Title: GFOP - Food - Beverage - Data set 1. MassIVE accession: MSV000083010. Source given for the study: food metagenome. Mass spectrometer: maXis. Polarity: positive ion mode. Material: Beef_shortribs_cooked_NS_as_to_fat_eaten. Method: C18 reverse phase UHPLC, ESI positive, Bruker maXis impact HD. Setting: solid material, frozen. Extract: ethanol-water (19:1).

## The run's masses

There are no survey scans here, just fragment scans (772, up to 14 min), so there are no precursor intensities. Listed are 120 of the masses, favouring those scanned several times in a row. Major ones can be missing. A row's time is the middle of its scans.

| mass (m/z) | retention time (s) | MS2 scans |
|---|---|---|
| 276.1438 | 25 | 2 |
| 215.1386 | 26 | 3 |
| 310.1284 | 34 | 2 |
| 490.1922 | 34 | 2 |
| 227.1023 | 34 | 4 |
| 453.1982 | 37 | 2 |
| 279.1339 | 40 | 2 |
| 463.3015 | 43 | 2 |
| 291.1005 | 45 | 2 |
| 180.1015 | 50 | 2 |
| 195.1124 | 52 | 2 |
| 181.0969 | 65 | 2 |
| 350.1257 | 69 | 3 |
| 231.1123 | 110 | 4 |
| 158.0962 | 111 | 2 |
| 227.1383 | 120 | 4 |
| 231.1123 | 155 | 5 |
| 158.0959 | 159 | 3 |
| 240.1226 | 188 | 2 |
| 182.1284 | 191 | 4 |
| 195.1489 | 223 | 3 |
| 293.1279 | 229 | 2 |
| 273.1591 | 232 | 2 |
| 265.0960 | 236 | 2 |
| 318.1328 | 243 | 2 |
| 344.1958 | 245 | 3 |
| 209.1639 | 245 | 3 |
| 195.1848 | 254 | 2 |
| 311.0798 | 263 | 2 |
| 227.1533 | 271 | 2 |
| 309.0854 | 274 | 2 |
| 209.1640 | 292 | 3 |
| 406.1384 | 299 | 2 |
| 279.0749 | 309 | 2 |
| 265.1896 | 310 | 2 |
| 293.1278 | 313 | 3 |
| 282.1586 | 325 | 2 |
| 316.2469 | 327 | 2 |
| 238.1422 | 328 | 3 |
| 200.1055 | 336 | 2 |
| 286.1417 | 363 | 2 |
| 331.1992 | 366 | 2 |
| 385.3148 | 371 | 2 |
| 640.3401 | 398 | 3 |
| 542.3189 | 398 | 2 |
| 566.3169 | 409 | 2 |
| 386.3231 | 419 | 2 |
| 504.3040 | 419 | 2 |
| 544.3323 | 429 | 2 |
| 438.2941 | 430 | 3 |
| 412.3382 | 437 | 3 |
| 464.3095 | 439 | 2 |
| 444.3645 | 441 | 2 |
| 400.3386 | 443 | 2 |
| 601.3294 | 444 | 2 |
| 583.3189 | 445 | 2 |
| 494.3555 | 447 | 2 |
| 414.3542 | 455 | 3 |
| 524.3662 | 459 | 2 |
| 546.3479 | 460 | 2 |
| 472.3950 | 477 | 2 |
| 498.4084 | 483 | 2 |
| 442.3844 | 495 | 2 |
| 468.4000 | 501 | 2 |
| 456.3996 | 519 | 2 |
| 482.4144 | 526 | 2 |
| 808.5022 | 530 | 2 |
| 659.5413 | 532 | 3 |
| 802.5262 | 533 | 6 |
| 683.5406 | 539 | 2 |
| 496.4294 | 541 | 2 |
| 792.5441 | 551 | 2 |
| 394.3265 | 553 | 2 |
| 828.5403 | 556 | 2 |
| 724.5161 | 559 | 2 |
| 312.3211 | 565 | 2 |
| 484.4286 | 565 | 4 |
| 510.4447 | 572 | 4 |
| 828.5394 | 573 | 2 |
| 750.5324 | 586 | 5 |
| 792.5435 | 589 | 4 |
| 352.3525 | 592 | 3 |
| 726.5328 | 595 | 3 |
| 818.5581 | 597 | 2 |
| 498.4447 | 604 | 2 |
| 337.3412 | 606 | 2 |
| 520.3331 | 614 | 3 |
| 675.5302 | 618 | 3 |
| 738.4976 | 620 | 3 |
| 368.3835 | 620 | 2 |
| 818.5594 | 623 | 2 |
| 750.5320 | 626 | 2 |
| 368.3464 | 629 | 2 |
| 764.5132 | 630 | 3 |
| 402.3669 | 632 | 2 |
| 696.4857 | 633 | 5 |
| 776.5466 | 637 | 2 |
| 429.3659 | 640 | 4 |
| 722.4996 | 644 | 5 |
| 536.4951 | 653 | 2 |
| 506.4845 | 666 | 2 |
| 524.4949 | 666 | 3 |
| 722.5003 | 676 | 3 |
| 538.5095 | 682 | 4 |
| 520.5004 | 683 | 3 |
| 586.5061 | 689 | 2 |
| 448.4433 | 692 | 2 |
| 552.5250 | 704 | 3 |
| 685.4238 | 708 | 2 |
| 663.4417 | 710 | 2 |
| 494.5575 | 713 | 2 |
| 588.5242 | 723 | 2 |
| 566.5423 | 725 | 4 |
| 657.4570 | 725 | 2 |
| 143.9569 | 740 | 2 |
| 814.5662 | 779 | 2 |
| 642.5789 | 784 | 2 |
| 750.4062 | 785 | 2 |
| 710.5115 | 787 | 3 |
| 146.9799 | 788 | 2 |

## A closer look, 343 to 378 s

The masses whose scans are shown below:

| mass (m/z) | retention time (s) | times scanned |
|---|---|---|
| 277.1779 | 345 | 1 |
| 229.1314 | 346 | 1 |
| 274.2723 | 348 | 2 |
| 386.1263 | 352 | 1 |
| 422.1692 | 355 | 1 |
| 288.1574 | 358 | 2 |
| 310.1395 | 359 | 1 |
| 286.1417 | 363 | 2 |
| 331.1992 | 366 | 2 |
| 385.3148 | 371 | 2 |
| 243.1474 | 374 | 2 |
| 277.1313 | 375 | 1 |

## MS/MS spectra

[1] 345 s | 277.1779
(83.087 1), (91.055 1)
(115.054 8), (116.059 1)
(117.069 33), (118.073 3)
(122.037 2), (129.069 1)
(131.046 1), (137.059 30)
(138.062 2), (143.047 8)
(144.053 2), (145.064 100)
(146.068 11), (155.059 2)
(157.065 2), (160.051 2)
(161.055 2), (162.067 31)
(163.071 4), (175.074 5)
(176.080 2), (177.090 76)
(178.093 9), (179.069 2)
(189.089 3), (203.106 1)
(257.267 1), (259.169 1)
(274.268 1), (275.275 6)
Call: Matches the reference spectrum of 6-Gingerol. Formula C17H26O4, ion [M+H-H2O]+, structure CCCCCC(O)CC(=O)CCc1ccc(O)c(OC)c1.
Annotated peaks: 91.055 C7H7+ benzyl/tropylium; 115.054 C9H7+; 117.069 C9H9+; 129.069 C10H9+; 137.059 C8H9O2+; 143.047 C10H7O+; 145.064 C10H9O+; 175.074 C11H11O2+; 177.090 C11H13O2+; 189.089 C12H13O2+; 203.106 C13H15O2+; 259.169 C17H23O2+

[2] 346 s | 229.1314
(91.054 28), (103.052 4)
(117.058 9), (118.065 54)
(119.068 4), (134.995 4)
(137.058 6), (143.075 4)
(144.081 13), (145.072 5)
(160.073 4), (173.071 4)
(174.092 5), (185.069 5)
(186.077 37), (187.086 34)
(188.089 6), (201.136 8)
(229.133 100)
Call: C14H17N2O+; most likely C14H16N2O as [M+H]+. No structure assigned.
Possible structures for C14H16N2O [M+H]+ (probability): 4-benzylidene-2-(2-methylpropyl)-1H-imidazol-5-one, CC(C)CC1=NC(=Cc2ccccc2)C(=O)N1 0.19; not listed 0.81
Annotated peaks: 91.054 C7H7+; 118.065 C8H8N+; 144.081 C10H10N+; 160.073 C10H10NO+; 173.071 C10H9N2O+; 174.092 C11H12NO+; 185.069 C11H9N2O+; 187.086 C11H11N2O+; 201.136 C13H17N2+; 229.133 C14H17N2O+ (precursor)

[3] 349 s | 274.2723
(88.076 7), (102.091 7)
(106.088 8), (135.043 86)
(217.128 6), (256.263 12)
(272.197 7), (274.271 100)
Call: Composition C16H36NO2+; not identified further.

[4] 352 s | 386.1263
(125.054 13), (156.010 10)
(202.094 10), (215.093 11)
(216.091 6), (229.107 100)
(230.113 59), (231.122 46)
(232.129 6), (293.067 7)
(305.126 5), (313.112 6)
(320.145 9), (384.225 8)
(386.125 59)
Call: C18H20N5O3S+; most likely C18H19N5O3S as [M+H]+. No structure assigned.
Possible structures for C18H19N5O3S [M+H]+ (probability): Nc1ccc(S(=O)(=O)Nc2nc3ccccc3nc2N2CCOCC2)cc1 0.11; not listed 0.89
Annotated peaks: 156.010 C6H6NO2S+; 216.091 C7H14N5OS+; 229.107 C12H13N4O+; 231.122 C12H15N4O+; 313.112 C16H17N4OS+; 386.125 C18H20N5O3S+ (precursor)

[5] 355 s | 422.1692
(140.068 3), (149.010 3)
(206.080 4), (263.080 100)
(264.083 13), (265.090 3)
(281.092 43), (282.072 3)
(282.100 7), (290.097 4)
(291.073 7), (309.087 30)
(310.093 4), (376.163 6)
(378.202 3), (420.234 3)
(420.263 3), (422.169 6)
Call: C23H24N3O5+; most likely C23H23N3O5 as [M+H]+. No structure assigned.
Possible structures for C23H23N3O5 [M+H]+ (probability): CC(C)CC(NC(=O)c1cc2c([nH]c3ccccc32)c(-c2ccc(CO)o2)n1)C(=O)O (in silico) 0.11; CCC(C)C(NC(=O)c1cc2c([nH]c3ccccc32)c(-c2ccc(CO)o2)n1)C(=O)O (in silico) 0.08; not listed 0.81
Annotated peaks: 263.080 C16H11N2O2+; 291.073 C17H11N2O3+; 376.163 C22H22N3O3+; 422.169 C23H24N3O5+ (precursor)

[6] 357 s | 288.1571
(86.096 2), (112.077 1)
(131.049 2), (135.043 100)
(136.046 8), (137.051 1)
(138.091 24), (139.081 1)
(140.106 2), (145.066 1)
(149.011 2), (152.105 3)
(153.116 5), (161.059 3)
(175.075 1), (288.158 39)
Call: Level 2: Piperanine | C17H21NO3 | [M+H]+ | O=C(C=CCCc1ccc2c(c1)OCO2)N1CCCCC1.
Annotated peaks: 131.049 C9H7O+; 135.043 C8H7O2+ methylenedioxybenzyl or methoxybenzoyl; 138.091 C8H12NO+; 140.106 C8H14NO+; 152.105 C9H14NO+; 161.059 C10H9O2+; 175.075 C11H11O2+; 288.158 C17H22NO3+ (precursor)

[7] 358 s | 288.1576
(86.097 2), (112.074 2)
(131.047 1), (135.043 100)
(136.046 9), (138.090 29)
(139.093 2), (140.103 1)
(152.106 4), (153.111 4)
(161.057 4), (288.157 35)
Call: Putatively Piperanine (C17H21NO3, [M+H]+): O1COc2ccc(CCC=CC(=O)N3CCCCC3)cc21.
Annotated peaks: 131.047 C9H7O+; 135.043 C8H7O2+ methylenedioxybenzyl or methoxybenzoyl; 138.090 C8H12NO+; 152.106 C9H14NO+; 161.057 C10H9O2+; 288.157 C17H22NO3+ (precursor)

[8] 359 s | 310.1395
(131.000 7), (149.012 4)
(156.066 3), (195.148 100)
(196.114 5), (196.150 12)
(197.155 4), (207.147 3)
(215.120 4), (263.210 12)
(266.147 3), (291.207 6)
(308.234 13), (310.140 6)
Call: Appears at about the same time as scan 6, and the two masses fit one molecule, C17H21NO3, as [M+H]+ there and [M+Na]+ here. That would make the ion C17H21NNaO3+.

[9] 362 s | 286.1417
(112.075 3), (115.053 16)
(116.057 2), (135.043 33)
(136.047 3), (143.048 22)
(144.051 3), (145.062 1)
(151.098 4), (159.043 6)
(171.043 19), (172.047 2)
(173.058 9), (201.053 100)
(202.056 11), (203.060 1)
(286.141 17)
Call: Neutral formula C17H19NO3 ([M+H]+); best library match Piperine, SMILES O=C(C=CC=Cc1ccc2c(c1)OCO2)N1CCCCC1.
Annotated peaks: 112.075 C6H10NO+; 115.053 C9H7+; 135.043 C8H7O2+; 143.048 C10H7O+; 159.043 C10H7O2+; 171.043 C11H7O2+; 173.058 C11H9O2+; 201.053 C12H9O3+; 286.141 C17H20NO3+ (precursor)

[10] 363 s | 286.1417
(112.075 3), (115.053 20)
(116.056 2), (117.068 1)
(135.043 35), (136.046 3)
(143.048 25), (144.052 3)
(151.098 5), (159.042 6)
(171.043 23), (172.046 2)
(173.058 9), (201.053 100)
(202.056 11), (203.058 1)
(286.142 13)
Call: [M+H]+ of Piperine (C17H19NO3); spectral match. O=C(C=CC=Cc1ccc2c(c1)OCO2)N1CCCCC1.
Annotated peaks: 112.075 C6H10NO+; 115.053 C9H7+; 117.068 C9H9+; 135.043 C8H7O2+; 143.048 C10H7O+; 159.042 C10H7O2+; 171.043 C11H7O2+; 173.058 C11H9O2+; 201.053 C12H9O3+; 286.142 C17H20NO3+ (precursor)

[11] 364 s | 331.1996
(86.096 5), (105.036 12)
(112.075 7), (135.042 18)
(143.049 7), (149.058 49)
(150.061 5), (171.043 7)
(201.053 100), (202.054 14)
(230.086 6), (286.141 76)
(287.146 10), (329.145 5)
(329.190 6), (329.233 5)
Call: C19H27N2O3+; most likely C19H26N2O3 as [M+H]+. No structure assigned.
Annotated peaks: 86.096 C5H12N+; 112.075 C6H10NO+; 135.042 C8H7O2+; 143.049 C10H7O+; 149.058 C9H9O2+; 171.043 C11H7O2+; 201.053 C12H9O3+; 286.141 C17H20NO3+

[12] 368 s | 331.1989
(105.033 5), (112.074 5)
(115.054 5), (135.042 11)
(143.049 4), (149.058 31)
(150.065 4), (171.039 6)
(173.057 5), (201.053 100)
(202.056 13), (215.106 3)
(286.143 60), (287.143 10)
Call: C19H27N2O3+; most likely C19H26N2O3 as [M+H]+. No structure assigned. Likely class: Benzodioxoles.
Annotated peaks: 105.033 C7H5O+; 112.074 C6H10NO+; 115.054 C9H7+; 135.042 C8H7O2+; 143.049 C10H7O+; 149.058 C9H9O2+; 173.057 C11H9O2+; 201.053 C12H9O3+; 286.143 C17H20NO3+

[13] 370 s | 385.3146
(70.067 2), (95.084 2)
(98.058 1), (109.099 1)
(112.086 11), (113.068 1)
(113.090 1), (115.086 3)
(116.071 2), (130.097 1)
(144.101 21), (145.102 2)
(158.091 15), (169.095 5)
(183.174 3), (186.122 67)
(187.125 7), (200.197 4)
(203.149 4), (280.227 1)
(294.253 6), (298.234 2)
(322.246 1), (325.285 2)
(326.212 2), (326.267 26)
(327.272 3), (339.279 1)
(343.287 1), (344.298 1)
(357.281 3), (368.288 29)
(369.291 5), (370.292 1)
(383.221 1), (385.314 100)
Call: Likely Ethyl lauroyl arginate, CCCCCCCCCCCC(=O)NC(CCCN=C(N)N)C(=O)OCC or a close isomer (C20H40N4O3, [M+H]+).
Annotated peaks: 112.086 C5H10N3+; 115.086 C5H11N2O+; 144.101 C7H14NO2+; 158.091 C6H12N3O2+; 169.095 C8H13N2O2+; 183.174 C12H23O+; 186.122 C8H16N3O2+; 203.149 C8H19N4O2+; 294.253 C17H32N3O+; 326.267 C19H36NO3+; 357.281 C18H37N4O3+; 368.288 C20H38N3O3+; 385.314 C20H41N4O3+ (precursor)

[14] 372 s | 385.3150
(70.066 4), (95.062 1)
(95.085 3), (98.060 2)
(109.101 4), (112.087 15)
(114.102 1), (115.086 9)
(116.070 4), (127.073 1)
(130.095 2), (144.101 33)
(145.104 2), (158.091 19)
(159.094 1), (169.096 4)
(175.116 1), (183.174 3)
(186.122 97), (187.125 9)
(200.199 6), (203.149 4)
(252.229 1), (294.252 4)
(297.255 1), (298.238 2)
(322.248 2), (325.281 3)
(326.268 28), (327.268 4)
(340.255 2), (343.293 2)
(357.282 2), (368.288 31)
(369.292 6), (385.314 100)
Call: Likely Ethyl lauroyl arginate, CCCCCCCCCCCC(=O)NC(CCCN=C(N)N)C(=O)OCC or a close isomer (C20H40N4O3, [M+H]+). Likely class: Carboxylic acids and derivatives.
Annotated peaks: 70.066 C4H8N+; 109.101 C8H13+; 112.087 C5H10N3+; 115.086 C5H11N2O+; 116.070 C5H10NO2+; 144.101 C7H14NO2+; 158.091 C6H12N3O2+; 169.096 C8H13N2O2+; 186.122 C8H16N3O2+; 203.149 C8H19N4O2+; 294.252 C17H32N3O+; 326.268 C19H36NO3+; 368.288 C20H38N3O3+; 385.314 C20H41N4O3+ (precursor)

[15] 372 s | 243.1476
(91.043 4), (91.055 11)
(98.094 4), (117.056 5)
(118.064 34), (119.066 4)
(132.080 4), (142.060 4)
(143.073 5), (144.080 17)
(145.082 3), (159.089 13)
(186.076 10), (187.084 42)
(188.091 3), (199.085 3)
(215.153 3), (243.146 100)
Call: C15H19N2O+; most likely C15H18N2O as [M+H]+. No structure assigned.
Possible structures for C15H18N2O [M+H]+ (probability): 5-benzylidene-3-butyl-2-methylimidazol-4-one, CCCCN1C(=O)C(=Cc2ccccc2)N=C1C 0.27; not listed 0.73
Annotated peaks: 91.055 C7H7+; 98.094 C6H12N+; 118.064 C8H8N+; 132.080 C9H10N+; 144.080 C10H10N+; 159.089 C10H11N2+; 187.084 C11H11N2O+; 199.085 C12H11N2O+; 215.153 C14H19N2+; 243.146 C15H19N2O+ (precursor)

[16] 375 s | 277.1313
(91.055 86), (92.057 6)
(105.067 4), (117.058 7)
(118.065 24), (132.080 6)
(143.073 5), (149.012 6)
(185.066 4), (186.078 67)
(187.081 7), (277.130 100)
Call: Tentative composition C18H17N2O+.
Annotated peaks: 91.055 C7H7+; 118.065 C8H8N+; 132.080 C9H10N+; 277.130 C18H17N2O+ (precursor)

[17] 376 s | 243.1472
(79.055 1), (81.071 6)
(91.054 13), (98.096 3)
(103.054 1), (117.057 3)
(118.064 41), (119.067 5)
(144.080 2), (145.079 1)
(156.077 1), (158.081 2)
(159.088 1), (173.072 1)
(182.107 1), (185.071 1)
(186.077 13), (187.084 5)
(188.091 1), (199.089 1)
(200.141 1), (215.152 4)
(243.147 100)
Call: C15H19N2O+; most likely C15H18N2O as [M+H]+. No structure assigned.
Possible structures for C15H18N2O [M+H]+ (probability): CC(C)CCC1=NC(=Cc2ccccc2)C(=O)N1 (in silico) 0.10; not listed 0.90
Annotated peaks: 81.071 C6H9+; 91.054 C7H7+; 98.096 C6H12N+; 118.064 C8H8N+; 144.080 C10H10N+; 187.084 C11H11N2O+; 215.152 C14H19N2+; 243.147 C15H19N2O+ (precursor)

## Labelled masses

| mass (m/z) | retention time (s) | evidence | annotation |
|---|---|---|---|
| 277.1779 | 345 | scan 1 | putatively 6-Gingerol, C17H26O4 [M+H-H2O]+ |
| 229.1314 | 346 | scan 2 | probably C14H16N2O [M+H]+ |
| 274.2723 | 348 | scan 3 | probably C16H36NO2+ |
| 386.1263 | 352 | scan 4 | probably C18H19N5O3S [M+H]+ |
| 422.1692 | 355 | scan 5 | probably C23H23N3O5 [M+H]+ |
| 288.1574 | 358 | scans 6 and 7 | putatively Piperanine, C17H21NO3 [M+H]+ |
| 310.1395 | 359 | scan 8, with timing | probably [M+Na]+ of the molecule that gives 288.1574 (putatively Piperanine) |
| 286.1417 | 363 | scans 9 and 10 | putatively Piperine, C17H19NO3 [M+H]+ |
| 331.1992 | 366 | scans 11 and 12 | probably C19H26N2O3 [M+H]+ |
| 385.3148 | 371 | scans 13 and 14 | likely Ethyl lauroyl arginate or an isomer, C20H40N4O3 [M+H]+ |
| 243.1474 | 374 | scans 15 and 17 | probably C15H18N2O [M+H]+ |
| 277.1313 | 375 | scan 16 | tentatively C18H17N2O+ |

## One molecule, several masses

- At 358 s, 2 masses probably come from one molecule, putatively Piperanine (C17H21NO3): 288.1574 [M+H]+ and 310.1395 [M+Na]+.